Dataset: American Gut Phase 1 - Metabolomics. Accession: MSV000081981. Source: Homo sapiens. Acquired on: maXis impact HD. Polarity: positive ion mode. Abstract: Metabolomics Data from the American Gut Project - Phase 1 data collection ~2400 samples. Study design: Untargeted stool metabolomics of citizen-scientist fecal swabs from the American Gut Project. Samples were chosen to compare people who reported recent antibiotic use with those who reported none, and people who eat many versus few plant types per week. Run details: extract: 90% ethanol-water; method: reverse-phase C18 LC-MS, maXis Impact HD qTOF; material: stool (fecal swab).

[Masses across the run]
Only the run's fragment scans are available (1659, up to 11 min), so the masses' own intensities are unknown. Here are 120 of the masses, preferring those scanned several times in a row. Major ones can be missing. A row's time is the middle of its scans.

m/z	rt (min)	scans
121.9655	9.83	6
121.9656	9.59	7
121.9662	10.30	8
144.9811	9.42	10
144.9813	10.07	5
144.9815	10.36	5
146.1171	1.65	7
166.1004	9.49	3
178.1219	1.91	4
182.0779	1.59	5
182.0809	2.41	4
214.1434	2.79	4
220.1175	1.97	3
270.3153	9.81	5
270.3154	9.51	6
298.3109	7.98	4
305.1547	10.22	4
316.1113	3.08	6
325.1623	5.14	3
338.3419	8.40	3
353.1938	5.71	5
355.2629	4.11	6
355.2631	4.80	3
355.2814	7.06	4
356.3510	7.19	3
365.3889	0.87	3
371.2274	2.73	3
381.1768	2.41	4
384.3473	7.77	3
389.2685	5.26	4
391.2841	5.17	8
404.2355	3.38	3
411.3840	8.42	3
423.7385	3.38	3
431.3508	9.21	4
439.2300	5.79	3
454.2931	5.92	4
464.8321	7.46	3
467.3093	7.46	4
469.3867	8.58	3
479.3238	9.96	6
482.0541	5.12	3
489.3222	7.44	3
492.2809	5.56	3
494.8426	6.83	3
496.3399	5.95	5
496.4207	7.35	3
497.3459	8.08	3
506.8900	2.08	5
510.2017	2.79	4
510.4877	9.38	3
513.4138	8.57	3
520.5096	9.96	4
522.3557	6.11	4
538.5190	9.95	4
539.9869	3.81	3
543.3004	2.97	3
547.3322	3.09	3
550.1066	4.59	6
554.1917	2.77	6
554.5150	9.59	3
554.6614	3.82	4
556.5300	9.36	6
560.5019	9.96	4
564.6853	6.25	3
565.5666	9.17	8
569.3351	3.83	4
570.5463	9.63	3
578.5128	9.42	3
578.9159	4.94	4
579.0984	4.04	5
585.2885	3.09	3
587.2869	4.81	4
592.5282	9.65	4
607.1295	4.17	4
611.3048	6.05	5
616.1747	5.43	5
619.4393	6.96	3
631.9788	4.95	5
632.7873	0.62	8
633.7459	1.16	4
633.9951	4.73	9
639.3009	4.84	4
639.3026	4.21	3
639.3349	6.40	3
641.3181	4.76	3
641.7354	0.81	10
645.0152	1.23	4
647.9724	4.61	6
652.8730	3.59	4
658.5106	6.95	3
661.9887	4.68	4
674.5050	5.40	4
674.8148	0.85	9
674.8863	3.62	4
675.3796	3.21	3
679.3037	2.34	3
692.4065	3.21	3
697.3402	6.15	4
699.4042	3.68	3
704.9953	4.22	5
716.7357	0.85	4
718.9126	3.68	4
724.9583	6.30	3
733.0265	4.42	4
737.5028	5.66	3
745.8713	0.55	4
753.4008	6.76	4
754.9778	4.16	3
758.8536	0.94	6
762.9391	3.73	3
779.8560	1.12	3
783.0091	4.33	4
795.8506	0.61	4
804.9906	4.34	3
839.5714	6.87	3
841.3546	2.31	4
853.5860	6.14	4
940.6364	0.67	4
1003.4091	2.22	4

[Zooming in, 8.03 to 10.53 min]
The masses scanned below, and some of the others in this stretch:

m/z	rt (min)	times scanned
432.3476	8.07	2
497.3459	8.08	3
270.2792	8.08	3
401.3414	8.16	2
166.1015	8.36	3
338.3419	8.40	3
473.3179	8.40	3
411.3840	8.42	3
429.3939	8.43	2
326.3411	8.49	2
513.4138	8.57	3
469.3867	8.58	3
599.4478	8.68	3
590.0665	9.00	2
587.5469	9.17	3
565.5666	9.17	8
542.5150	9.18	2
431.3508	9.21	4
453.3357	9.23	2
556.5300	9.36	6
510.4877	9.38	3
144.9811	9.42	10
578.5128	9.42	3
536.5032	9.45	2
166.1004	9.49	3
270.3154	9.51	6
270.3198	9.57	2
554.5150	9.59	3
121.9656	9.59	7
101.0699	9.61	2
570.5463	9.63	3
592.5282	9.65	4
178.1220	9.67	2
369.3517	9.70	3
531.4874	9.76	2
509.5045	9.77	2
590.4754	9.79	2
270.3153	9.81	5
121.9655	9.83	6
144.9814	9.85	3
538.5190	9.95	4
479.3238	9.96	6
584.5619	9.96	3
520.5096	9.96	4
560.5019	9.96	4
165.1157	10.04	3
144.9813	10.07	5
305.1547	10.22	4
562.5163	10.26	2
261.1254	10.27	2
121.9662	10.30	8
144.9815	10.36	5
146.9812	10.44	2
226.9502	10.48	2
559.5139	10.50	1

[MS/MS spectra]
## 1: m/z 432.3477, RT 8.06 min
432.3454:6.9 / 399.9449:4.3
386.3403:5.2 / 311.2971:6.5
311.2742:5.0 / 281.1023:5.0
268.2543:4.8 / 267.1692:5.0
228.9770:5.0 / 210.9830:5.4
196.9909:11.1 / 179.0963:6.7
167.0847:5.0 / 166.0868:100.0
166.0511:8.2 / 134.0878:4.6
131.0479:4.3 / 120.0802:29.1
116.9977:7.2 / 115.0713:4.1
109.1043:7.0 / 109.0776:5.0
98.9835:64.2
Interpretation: Ion formula C27H46NO3+; adduct and structure open. Confidence 0.99.
Annotated peaks: 120.0802 C8H10N+; 131.0479 C9H7O+; 166.0868 C9H12NO2+; 167.0847 C13H11+; 311.2742 C23H35+; 386.3403 C26H44NO+ (loss of CH2O2); 432.3454 C27H46NO3+ precursor

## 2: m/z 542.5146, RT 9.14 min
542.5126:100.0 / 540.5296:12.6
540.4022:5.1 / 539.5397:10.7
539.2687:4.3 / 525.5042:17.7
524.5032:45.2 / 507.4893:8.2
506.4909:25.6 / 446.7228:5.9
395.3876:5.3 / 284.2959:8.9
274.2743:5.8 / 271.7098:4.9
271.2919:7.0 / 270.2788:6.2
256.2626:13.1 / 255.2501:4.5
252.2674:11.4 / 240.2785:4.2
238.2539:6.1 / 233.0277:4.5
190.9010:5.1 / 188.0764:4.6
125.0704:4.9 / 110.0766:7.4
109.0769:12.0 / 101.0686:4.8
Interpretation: Ion formula C33H68NO4+; adduct and structure open. Confidence 0.92.
Annotated peaks: 238.2539 C16H32N+; 252.2674 C17H34N+; 256.2626 C16H34NO+; 270.2788 C17H36NO+; 274.2743 C16H36NO2+; 284.2959 C18H38NO+; 395.3876 C26H51O2+; 506.4909 C33H64NO2+ (loss of 2 H2O); 524.5032 C33H66NO3+ (loss of H2O); 542.5126 C33H68NO4+ precursor

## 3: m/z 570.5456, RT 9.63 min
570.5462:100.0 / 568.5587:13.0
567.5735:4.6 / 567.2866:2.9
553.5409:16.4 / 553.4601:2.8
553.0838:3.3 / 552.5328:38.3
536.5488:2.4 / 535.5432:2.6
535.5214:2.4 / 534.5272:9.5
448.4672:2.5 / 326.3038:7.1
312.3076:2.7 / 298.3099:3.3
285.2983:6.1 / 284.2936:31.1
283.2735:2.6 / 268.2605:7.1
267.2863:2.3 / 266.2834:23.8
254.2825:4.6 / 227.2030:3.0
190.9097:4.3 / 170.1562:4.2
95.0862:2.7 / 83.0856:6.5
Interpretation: [M+H]+ of Cer 35:0;O3, C35H71NO4. Confidence 0.93.
Annotated peaks: 83.0856 C6H11+; 95.0862 C7H11+; 254.2825 C17H36N+; 266.2834 C18H36N+; 284.2936 C18H38NO+; 298.3099 C19H40NO+; 326.3038 C20H40NO2+; 552.5328 C35H70NO3+ (loss of H2O); 570.5462 C35H72NO4+ precursor

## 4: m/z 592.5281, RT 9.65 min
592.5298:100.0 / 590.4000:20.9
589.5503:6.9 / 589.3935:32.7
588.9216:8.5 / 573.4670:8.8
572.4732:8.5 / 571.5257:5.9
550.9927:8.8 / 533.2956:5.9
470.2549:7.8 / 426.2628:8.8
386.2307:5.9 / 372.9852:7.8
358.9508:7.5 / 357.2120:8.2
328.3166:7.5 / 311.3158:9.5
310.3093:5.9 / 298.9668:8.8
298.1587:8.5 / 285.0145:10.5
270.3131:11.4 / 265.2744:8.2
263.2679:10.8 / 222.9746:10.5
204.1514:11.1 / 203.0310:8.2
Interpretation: Comes out with scan 3, and together they fit one molecule, C35H71NO4, as [M+H]+ there and [M+Na]+ here. From this scan alone: Tentative composition C37H70NO4+. This scan alone may not settle the call.

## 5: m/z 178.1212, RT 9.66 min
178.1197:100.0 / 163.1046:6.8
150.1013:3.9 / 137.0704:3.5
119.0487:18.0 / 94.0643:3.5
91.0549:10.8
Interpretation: Tentative composition C9H17NNaO+. This scan alone may not settle the call.

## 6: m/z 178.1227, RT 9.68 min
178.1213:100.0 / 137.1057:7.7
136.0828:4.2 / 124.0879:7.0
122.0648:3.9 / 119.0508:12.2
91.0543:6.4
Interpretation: Ion formula C11H16NO+; adduct and structure open. This scan alone may not settle the call.

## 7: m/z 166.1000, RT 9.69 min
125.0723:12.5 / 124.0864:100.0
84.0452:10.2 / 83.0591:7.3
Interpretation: Low-mass fragments fit 84.0452 C4H6NO+. Formula: undetermined. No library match.

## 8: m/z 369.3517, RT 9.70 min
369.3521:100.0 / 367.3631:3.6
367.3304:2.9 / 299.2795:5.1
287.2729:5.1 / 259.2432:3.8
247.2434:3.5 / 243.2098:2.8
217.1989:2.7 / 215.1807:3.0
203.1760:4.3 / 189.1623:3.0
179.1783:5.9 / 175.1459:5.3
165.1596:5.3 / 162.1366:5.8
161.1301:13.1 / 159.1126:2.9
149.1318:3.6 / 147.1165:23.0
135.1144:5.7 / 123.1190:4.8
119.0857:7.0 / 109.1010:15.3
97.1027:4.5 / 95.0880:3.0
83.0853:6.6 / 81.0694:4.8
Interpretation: Tentatively Cholesterol, CC(C)CCCC(C)C1CCC2C3CC=C4CC(O)CCC4(C)C3CCC12C or a related isomer (C27H46O, [M+H-H2O]+).

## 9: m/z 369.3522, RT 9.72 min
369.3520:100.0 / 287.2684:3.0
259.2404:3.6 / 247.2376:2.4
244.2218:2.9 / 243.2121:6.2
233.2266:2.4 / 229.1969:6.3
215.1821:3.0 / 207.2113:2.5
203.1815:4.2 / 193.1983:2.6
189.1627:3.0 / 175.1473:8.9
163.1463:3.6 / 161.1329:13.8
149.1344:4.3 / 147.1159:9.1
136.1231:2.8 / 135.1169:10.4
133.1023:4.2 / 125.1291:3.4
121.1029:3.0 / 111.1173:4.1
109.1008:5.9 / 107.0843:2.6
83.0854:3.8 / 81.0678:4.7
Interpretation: Tentatively Cholesterol, CC(C)CCCC(C)C1CCC2C3CC=C4CC(O)CCC4(C)C3CCC12C (C27H46O, [M+H-H2O]+).

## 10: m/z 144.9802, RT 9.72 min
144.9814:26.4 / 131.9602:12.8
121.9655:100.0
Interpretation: Likely inorganic or metal-containing ion. Confidence 0.80.

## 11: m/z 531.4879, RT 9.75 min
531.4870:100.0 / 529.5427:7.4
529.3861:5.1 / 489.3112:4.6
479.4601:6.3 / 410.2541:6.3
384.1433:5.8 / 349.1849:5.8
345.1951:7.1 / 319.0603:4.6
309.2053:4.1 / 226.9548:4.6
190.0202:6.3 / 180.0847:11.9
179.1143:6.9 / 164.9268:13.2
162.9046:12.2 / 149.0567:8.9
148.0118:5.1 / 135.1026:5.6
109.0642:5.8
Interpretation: Tentative composition C32H64N2NaO2+. This ion alone may not settle the call.

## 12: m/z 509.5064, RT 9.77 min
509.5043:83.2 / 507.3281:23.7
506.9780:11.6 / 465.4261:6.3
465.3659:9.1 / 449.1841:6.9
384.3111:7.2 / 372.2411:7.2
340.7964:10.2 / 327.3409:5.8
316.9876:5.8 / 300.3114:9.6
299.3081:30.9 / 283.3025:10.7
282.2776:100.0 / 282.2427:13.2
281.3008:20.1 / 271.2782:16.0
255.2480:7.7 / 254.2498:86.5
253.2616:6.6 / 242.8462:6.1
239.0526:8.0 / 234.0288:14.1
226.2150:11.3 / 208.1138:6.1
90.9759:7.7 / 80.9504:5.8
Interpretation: Tentative composition C32H65N2O2+. This scan alone may not settle the call.

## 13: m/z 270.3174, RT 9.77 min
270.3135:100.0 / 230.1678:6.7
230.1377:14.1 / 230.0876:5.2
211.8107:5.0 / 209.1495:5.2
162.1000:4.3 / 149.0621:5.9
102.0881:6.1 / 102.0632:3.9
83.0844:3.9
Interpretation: Tentative composition C18H40N+. This scan alone may not settle the call.

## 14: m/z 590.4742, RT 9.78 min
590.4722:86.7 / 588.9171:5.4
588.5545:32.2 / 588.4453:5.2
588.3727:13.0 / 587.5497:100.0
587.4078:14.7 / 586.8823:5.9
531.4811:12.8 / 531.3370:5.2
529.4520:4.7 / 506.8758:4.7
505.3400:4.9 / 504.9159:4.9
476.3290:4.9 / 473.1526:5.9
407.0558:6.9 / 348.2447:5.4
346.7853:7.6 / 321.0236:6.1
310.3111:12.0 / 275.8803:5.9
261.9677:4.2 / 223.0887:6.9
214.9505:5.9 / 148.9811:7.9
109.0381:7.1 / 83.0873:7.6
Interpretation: Tentative composition C34H65NNaO5+. This ion alone may not settle the call.

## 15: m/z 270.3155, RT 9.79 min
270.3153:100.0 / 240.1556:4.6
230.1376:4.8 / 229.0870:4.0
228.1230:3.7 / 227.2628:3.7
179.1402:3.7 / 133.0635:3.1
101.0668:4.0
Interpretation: Tentative composition C18H40N+.

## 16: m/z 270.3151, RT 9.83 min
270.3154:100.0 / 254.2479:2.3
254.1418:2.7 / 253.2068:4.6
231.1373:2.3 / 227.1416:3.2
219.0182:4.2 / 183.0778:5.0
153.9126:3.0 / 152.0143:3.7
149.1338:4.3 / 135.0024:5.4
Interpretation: Tentative composition C18H40N+.

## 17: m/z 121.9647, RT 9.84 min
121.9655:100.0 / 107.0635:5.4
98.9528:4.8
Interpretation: Likely inorganic or metal-containing ion. This scan alone may not settle the call. Confidence 0.77.

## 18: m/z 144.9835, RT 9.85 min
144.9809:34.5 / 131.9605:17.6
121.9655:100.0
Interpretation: Tentative composition C5H2N2NaS+. This scan alone may not settle the call. Much of the strong signal is not assigned to this ion.

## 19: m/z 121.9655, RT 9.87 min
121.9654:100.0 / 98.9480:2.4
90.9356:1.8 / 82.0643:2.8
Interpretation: Likely inorganic or metal-containing ion. Confidence 0.80.

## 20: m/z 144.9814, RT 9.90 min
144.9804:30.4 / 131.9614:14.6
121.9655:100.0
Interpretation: Likely inorganic or metal-containing ion. Confidence 0.80.

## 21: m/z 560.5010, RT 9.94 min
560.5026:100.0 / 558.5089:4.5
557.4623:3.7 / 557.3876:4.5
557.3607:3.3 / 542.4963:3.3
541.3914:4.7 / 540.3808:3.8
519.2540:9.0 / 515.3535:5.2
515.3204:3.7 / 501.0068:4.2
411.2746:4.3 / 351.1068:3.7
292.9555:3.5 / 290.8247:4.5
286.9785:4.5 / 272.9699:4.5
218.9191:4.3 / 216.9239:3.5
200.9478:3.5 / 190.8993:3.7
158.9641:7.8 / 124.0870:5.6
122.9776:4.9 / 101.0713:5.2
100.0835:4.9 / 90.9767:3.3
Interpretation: Tentative composition C36H66NO3+. This scan alone may not settle the call.

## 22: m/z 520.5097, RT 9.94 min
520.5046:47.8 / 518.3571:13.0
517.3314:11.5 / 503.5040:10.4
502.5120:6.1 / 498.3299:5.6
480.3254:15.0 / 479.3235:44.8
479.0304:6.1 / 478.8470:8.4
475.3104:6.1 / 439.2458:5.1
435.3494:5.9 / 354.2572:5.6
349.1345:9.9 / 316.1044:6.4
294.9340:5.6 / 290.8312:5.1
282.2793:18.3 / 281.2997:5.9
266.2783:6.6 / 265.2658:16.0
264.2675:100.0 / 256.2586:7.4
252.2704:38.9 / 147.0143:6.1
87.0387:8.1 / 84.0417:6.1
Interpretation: Ion formula C34H66NO2+; adduct and structure open.

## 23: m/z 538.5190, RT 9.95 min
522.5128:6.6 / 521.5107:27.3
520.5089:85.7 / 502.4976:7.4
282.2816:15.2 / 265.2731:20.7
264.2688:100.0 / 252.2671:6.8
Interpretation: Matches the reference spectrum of Cer 18:1;O2/16:0: C34H67NO3, ion [M+H]+.
Annotated peaks: 252.2671 C17H34N+; 264.2688 C18H34N+; 502.4976 C34H64NO+ (loss of 2 H2O); 520.5089 C34H66NO2+ (loss of H2O)

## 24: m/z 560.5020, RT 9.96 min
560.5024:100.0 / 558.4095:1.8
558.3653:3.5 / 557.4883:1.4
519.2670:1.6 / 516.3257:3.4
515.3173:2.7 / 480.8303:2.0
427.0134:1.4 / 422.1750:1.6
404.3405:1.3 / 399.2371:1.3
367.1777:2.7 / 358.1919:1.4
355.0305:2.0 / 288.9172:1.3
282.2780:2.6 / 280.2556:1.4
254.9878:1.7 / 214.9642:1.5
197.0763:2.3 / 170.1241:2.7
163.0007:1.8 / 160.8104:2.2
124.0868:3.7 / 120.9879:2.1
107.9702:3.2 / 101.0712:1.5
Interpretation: Elutes with scan 23, and the two masses fit one molecule, C34H67NO3, as [M+H]+ there and [M+Na]+ here. From this scan alone: Tentative composition C36H66NO3+. This scan alone may not settle the call.

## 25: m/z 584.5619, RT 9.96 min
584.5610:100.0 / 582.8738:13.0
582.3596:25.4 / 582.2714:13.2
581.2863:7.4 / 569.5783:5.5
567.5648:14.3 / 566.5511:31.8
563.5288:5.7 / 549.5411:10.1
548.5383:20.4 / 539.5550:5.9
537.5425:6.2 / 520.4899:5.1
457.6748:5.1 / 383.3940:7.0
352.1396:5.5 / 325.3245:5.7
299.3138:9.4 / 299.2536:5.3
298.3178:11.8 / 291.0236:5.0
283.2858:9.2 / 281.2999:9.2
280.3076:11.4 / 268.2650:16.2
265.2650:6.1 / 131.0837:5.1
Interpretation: Tentatively the lipid Cer 36:0;O3 (C36H73NO4, [M+H]+).

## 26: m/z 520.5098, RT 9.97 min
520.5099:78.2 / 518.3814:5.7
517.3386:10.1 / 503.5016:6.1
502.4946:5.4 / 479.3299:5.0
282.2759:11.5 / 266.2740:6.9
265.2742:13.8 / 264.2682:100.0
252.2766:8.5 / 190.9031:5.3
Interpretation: Appears at about the same time as scan 23, and together they fit one molecule, C34H67NO3, as [M+H]+ there and [M+H-H2O]+ here. That would make the ion C34H66NO2+.
Annotated peaks: 264.2682 C18H34N+; 502.4946 C34H64NO+ (loss of H2O); 520.5099 C34H66NO2+ precursor

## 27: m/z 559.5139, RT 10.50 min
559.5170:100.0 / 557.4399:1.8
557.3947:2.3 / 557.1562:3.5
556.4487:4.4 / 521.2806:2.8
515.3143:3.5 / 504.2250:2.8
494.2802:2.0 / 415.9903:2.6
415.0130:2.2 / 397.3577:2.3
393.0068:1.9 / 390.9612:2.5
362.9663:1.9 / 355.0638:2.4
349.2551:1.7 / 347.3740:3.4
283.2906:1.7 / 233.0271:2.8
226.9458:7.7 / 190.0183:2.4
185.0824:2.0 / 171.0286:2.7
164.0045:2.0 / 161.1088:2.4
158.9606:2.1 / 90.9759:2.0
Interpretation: Tentative composition C34H68N2NaO2+. This ion alone may not settle the call.

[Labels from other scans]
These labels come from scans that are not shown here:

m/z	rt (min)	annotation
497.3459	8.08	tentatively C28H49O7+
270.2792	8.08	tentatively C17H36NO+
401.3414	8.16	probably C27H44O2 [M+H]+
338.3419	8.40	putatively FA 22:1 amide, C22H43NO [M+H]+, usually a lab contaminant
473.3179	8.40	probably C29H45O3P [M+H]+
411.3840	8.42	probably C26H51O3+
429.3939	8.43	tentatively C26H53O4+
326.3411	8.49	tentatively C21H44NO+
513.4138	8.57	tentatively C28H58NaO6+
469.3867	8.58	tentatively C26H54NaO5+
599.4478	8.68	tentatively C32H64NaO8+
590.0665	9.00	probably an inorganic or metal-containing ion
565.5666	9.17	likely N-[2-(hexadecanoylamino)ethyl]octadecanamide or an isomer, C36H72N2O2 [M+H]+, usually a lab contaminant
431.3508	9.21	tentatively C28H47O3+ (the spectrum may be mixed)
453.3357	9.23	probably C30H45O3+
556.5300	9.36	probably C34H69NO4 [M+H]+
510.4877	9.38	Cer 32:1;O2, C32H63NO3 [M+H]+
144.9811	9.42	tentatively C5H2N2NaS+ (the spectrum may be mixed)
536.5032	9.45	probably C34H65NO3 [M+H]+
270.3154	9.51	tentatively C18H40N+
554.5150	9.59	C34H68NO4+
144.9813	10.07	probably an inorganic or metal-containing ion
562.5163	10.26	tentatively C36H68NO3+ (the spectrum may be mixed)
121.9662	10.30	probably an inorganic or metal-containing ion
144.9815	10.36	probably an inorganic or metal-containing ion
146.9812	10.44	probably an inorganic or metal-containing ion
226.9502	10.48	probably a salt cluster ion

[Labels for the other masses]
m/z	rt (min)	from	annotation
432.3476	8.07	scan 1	C27H46NO3+
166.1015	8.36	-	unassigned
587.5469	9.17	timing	probably [M+Na]+ of the molecule that gives 565.5666 (likely N-[2-(hexadecanoylamino)ethyl]octadecanamide or an isomer), usually a lab contaminant
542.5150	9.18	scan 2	C33H68NO4+
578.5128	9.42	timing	probably [M+Na]+ of the molecule that gives 556.5300 (C34H69NO4)
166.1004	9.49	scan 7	unassigned
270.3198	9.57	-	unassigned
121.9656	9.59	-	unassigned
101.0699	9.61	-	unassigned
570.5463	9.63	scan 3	Cer 35:0;O3, C35H71NO4 [M+H]+
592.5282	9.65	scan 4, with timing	tentatively C37H70NO4+, though it may just be [M+Na]+ of the molecule that gives 570.5463 (Cer 35:0;O3)
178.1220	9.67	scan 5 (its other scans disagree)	tentatively C9H17NNaO+
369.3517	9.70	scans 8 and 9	tentatively Cholesterol or an isomer, C27H46O [M+H-H2O]+
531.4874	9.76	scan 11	tentatively C32H64N2NaO2+
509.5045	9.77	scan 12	tentatively C32H65N2O2+
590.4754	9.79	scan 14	tentatively C34H65NNaO5+
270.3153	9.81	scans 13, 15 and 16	tentatively C18H40N+
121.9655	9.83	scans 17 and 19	probably an inorganic or metal-containing ion
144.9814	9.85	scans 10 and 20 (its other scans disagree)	probably an inorganic or metal-containing ion
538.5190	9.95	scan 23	putatively Cer 18:1;O2/16:0, C34H67NO3 [M+H]+
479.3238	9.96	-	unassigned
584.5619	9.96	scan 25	tentatively Cer 36:0;O3, C36H73NO4 [M+H]+
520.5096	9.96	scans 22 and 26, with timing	probably [M+H-H2O]+ of the molecule that gives 538.5190 (putatively Cer 18:1;O2/16:0)
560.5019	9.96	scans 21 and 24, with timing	tentatively C36H66NO3+, though it may just be [M+Na]+ of the molecule that gives 538.5190 (putatively Cer 18:1;O2/16:0)
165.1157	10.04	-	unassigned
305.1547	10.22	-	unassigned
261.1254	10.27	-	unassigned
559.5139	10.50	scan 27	tentatively C34H68N2NaO2+

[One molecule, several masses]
- At 9.17 min, 2 masses probably come from one molecule, likely N-[2-(hexadecanoylamino)ethyl]octadecanamide or an isomer (C36H72N2O2), usually a lab contaminant: 565.5666 [M+H]+ and 587.5469 [M+Na]+.
- At 9.36 min, 2 masses probably come from one molecule, C34H69NO4: 556.5300 [M+H]+ and 578.5128 [M+Na]+.
- At 9.95 min, 2 masses probably come from one molecule, putatively Cer 18:1;O2/16:0 (C34H67NO3): 538.5190 [M+H]+ and 520.5096 [M+H-H2O]+.